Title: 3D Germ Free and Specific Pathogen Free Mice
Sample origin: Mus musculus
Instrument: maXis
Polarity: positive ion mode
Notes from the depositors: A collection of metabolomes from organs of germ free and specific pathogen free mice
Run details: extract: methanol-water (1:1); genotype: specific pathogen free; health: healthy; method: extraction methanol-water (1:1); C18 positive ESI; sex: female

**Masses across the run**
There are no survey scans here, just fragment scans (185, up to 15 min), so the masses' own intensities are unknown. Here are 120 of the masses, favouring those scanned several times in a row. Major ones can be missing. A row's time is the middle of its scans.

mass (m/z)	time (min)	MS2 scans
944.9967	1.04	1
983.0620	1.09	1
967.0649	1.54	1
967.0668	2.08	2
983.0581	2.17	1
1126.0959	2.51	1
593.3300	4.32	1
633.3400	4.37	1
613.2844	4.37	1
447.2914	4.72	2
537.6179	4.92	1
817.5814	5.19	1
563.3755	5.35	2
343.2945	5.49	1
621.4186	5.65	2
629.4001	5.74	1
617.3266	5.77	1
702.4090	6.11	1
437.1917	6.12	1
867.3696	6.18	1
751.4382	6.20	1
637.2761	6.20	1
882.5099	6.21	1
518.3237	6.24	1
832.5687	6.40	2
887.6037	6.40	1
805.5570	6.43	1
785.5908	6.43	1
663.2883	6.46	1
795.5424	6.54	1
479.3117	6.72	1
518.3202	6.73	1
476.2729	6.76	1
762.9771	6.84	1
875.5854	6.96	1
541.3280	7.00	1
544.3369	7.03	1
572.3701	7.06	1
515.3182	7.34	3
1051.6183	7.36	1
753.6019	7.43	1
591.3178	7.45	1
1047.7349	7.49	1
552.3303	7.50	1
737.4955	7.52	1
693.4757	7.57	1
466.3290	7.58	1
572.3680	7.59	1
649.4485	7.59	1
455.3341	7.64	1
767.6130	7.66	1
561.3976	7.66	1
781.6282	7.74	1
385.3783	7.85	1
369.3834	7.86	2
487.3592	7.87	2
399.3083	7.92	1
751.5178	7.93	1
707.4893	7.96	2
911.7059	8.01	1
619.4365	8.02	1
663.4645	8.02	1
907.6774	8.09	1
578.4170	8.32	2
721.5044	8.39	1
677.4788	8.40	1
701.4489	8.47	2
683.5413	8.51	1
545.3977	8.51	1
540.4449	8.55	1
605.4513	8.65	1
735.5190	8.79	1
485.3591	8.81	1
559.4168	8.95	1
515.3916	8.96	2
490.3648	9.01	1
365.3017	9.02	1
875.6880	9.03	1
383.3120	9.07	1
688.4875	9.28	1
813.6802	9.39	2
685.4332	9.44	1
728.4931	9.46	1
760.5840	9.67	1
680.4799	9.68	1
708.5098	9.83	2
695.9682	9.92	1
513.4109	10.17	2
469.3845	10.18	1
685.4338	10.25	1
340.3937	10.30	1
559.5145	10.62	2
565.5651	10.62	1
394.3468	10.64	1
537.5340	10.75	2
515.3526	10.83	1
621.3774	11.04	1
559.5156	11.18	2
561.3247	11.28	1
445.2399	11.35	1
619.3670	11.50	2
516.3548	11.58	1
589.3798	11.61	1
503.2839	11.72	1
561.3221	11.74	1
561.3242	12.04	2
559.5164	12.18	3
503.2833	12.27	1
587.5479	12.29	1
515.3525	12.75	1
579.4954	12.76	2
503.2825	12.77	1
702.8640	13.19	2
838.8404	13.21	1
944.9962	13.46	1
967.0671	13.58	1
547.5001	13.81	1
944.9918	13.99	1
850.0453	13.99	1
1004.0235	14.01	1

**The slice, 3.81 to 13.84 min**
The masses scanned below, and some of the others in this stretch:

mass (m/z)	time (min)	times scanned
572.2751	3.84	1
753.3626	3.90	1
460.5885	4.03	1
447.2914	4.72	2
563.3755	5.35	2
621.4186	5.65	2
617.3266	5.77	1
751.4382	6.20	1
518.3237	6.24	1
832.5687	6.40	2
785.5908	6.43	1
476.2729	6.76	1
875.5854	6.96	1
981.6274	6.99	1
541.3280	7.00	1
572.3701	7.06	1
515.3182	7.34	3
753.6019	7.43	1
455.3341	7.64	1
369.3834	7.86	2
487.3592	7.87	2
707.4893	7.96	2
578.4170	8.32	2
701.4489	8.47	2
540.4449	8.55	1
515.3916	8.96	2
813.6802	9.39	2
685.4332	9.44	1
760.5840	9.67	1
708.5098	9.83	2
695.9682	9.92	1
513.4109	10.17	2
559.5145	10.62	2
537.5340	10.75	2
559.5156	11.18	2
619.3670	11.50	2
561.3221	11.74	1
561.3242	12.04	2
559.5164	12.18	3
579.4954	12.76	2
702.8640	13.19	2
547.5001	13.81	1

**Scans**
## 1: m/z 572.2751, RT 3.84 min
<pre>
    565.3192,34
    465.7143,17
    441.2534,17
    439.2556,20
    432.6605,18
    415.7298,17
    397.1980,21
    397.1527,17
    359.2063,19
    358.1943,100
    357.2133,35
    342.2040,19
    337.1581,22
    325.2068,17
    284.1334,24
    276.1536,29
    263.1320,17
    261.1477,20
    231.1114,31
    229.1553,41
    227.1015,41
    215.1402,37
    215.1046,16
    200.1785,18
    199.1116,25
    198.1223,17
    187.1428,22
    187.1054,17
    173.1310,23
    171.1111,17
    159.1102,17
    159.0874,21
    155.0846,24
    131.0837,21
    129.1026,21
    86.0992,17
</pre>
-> Small ions: 155.0846 C12H11+, 129.1026 C6H13N2O+.

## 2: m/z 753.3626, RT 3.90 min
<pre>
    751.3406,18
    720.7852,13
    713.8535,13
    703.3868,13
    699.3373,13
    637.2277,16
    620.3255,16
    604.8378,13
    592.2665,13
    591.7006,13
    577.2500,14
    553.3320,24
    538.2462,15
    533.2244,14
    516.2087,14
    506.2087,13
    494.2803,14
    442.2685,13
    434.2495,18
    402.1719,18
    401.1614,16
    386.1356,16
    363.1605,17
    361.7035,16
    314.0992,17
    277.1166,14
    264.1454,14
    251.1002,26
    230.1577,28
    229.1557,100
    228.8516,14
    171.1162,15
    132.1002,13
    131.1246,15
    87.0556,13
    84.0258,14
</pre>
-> Small ions: 171.1162 C13H15+, 87.0556 C3H7N2O+.

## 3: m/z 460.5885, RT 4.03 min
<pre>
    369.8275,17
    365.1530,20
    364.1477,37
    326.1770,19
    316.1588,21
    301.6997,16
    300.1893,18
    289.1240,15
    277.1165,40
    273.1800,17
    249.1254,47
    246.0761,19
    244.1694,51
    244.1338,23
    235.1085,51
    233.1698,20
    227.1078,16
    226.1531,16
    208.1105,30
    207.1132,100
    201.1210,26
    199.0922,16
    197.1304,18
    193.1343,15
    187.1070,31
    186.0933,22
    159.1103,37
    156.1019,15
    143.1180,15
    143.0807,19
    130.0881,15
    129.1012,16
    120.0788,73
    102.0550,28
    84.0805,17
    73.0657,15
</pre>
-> Small ions: 143.0807 C6H11N2O2+, 102.0550 C4H8NO2+, 84.0805 C5H10N+, 73.0657 C4H9O+.

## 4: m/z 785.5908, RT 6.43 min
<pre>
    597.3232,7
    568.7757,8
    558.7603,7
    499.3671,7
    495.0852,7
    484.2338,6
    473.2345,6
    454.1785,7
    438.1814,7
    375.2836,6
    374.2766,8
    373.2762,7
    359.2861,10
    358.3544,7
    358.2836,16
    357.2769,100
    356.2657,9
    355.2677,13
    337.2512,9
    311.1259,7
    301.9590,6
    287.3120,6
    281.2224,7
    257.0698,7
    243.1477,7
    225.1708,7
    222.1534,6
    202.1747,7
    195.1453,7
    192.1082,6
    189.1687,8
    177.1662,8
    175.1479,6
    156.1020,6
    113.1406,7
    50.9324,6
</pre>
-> Composition C48H81O8+; not identified further.
Assigned peaks:
- m/z 357.2769 C24H37O2+
- m/z 337.2512 C24H33O+
- m/z 311.1259 C19H19O4+
- m/z 175.1479 C13H19+

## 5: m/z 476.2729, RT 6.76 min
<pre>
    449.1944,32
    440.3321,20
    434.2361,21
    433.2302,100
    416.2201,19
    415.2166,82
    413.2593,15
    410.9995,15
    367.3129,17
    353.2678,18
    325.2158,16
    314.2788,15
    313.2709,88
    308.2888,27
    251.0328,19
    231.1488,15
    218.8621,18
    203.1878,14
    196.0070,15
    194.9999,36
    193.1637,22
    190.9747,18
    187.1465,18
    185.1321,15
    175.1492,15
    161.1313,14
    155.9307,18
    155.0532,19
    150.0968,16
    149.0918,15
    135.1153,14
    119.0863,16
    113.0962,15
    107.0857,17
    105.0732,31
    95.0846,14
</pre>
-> Tentatively the lipid LPE 16:0 (C21H44NO7P, [M+Na]+).

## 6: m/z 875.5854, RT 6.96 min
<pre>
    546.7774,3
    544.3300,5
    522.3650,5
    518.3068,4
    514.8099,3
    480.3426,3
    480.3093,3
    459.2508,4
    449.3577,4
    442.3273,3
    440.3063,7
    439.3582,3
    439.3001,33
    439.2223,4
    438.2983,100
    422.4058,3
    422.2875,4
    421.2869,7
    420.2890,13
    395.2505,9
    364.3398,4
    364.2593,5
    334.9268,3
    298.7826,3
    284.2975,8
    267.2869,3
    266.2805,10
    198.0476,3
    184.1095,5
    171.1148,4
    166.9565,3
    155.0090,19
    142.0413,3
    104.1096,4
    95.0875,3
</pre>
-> Ion formula probably C42H89N2O12P2+. This ion alone may not settle the call.
Assigned peaks:
- m/z 522.3650 C26H52NO9+
- m/z 364.2593 C18H39NO4P+
- m/z 184.1095 C6H19NO3P+
- m/z 155.0090 C5H3N2O4+

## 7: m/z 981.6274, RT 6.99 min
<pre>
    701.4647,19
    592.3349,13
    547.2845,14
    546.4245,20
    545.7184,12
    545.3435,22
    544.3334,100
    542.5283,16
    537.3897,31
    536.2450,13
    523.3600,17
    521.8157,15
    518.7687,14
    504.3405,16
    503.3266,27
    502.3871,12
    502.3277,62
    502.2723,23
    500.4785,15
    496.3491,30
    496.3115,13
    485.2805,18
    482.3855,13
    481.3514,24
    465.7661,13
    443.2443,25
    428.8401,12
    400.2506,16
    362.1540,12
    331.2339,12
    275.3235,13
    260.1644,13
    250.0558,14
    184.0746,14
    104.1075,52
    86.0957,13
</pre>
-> Small ions: 104.1075 C5H14NO+, 86.0957 C5H12N+.

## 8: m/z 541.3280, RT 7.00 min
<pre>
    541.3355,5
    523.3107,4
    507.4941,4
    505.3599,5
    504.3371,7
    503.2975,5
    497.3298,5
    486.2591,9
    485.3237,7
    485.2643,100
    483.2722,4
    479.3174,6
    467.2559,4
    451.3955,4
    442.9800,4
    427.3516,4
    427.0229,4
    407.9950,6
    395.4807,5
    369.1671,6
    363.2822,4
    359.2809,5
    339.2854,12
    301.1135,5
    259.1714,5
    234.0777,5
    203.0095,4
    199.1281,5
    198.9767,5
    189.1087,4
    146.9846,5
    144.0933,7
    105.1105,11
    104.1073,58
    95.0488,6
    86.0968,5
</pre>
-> Neutral losses: C4H8 to 485.2643. Small ions: 104.1073 C5H14NO+, 86.0968 C5H12N+.

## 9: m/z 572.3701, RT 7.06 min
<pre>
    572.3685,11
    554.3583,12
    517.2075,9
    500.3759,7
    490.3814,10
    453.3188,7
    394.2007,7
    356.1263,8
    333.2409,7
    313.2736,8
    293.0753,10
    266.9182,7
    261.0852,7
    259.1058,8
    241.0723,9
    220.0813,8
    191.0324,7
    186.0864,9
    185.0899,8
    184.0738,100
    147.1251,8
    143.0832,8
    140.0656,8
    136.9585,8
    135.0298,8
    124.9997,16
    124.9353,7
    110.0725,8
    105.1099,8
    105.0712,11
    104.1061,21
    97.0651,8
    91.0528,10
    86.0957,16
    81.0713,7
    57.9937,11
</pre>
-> Fragments are those of a lysophosphatidylcholine. Mass fits LPC 22:4, C30H54NO7P, as [M+H]+.
Assigned peaks:
- m/z 572.3685 C30H55NO7P+ (precursor)
- m/z 554.3583 C30H53NO6P+ (H2O lost)
- m/z 394.2007 C17H33NO7P+
- m/z 333.2409 C21H33O3+
- m/z 313.2736 C19H37O3+
- m/z 191.0324 C3H12O7P+
- m/z 184.0738 C5H15NO4P+
- m/z 124.9997 C2H6O4P+
- m/z 104.1061 C5H14NO+
- m/z 97.0651 C6H9O+
- m/z 86.0957 C5H12N+

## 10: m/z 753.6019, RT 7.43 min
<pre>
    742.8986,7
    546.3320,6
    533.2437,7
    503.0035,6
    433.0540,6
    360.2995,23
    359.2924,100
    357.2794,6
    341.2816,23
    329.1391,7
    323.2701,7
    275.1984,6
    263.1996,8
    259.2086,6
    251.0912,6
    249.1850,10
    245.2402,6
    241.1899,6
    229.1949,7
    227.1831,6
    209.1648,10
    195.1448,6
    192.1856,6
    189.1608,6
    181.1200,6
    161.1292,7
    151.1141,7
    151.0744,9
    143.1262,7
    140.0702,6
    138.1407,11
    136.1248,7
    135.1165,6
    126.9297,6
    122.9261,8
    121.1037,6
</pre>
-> Composition C48H81O6+; not identified further.
Assigned peaks:
- m/z 359.2924 C24H39O2+
- m/z 357.2794 C24H37O2+
- m/z 329.1391 C19H21O5+
- m/z 263.1996 C17H27O2+
- m/z 251.0912 C13H15O5+
- m/z 249.1850 C16H25O2+
- m/z 229.1949 C17H25+
- m/z 151.0744 C9H11O2+
- m/z 135.1165 C10H15+

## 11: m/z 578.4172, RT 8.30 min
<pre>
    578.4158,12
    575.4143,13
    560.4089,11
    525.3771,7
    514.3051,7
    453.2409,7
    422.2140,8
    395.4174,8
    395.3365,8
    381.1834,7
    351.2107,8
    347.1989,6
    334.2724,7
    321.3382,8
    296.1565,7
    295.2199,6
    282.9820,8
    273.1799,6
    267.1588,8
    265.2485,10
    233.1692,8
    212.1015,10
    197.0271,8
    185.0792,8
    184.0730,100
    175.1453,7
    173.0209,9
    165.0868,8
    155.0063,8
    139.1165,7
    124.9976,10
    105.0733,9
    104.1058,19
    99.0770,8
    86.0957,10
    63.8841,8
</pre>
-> lysophosphatidylcholine; LPC 22:1; C30H60NO7P; [M+H]+. The chain is known only by its carbons and double bonds.
Assigned peaks:
- m/z 578.4158 C30H61NO7P+ (precursor)
- m/z 560.4089 C30H59NO6P+ (H2O lost)
- m/z 347.1989 C17H32O5P+
- m/z 267.1588 C15H23O4+
- m/z 184.0730 C5H15NO4P+
- m/z 173.0209 C3H10O6P+
- m/z 86.0957 C5H12N+

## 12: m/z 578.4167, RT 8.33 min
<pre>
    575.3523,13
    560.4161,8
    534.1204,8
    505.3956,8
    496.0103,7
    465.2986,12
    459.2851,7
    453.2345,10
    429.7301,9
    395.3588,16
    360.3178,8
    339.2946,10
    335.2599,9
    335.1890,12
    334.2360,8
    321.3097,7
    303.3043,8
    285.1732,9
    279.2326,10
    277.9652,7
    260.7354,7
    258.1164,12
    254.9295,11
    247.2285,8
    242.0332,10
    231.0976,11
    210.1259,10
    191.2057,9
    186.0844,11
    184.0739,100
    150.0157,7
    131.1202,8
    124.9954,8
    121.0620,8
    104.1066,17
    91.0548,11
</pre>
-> [M+H]+ of LPC 22:1, C30H60NO7P (rule-based lipid annotation). Double-bond position and branching are not determined.
Assigned peaks:
- m/z 465.2986 C23H46O7P+
- m/z 303.3043 C22H39+
- m/z 279.2326 C18H31O2+
- m/z 210.1259 C8H21NO3P+
- m/z 184.0739 C5H15NO4P+
- m/z 104.1066 C5H14NO+
- m/z 91.0548 C7H7+

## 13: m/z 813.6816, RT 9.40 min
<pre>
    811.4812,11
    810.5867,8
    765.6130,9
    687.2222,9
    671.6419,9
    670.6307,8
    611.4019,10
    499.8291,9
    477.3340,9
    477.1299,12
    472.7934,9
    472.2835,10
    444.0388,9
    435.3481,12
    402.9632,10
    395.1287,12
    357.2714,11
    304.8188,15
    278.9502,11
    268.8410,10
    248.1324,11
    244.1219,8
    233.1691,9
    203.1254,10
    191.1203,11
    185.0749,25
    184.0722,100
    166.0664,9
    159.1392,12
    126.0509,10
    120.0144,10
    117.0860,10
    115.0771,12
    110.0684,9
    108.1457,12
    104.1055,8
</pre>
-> SM 42:2;O2, C47H93N2O6P, [M+H]+; sphingomyelin by its class-specific fragments.
Assigned peaks:
- m/z 477.3340 C25H50O6P+
- m/z 184.0722 C5H15NO4P+

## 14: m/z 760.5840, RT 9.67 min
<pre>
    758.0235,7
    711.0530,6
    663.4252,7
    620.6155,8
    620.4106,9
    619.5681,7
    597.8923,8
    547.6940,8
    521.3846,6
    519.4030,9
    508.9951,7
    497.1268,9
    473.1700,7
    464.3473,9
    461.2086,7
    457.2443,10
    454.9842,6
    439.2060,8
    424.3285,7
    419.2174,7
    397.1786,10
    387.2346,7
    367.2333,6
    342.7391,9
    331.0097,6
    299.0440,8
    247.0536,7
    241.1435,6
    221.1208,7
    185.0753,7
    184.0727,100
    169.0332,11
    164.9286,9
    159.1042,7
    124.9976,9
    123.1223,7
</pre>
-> Composition C42H83NO8P+; not identified further. Class: Glycerophospholipids.
Assigned peaks:
- m/z 619.5681 C40H75O4+
- m/z 464.3473 C24H51NO5P+
- m/z 419.2174 C20H36O7P+
- m/z 241.1435 C13H21O4+
- m/z 184.0727 C5H15NO4P+

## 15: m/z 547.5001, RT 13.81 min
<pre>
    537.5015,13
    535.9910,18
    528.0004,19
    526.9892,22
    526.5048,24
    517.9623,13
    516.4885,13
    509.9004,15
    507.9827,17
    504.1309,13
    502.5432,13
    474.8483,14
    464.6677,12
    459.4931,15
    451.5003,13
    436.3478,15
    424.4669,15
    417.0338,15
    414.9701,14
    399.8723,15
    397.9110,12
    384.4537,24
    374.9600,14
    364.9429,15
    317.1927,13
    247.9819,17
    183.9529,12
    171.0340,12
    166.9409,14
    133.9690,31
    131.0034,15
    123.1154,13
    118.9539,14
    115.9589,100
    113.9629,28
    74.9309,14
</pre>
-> Likely inorganic or metal-containing ion.

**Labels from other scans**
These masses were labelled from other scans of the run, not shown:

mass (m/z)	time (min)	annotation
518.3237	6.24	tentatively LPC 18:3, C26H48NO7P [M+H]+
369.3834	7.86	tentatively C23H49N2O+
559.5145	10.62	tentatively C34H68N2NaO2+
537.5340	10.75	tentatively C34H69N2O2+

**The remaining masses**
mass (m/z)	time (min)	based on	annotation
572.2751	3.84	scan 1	no label
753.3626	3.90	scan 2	no label
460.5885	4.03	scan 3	no label
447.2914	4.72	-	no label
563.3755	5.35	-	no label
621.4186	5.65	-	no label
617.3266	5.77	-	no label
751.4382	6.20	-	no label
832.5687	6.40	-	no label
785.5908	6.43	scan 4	C48H81O8+
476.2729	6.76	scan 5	tentatively LPE 16:0, C21H44NO7P [M+Na]+
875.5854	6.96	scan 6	tentatively C42H89N2O12P2+
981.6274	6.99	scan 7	no label
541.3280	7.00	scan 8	no label
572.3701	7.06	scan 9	LPC 22:4, C30H54NO7P [M+H]+
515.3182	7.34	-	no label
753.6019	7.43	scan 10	C48H81O6+
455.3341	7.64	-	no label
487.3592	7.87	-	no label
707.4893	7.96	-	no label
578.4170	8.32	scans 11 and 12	LPC 22:1, C30H60NO7P [M+H]+
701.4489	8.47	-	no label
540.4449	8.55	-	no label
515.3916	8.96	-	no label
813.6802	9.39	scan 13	SM 42:2;O2, C47H93N2O6P [M+H]+
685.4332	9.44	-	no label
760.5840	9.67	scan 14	C42H83NO8P+
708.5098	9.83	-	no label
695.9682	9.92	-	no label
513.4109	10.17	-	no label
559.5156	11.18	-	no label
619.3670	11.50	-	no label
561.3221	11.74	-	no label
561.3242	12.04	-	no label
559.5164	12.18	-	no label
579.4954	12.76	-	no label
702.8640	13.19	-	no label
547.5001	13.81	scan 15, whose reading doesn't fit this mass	no label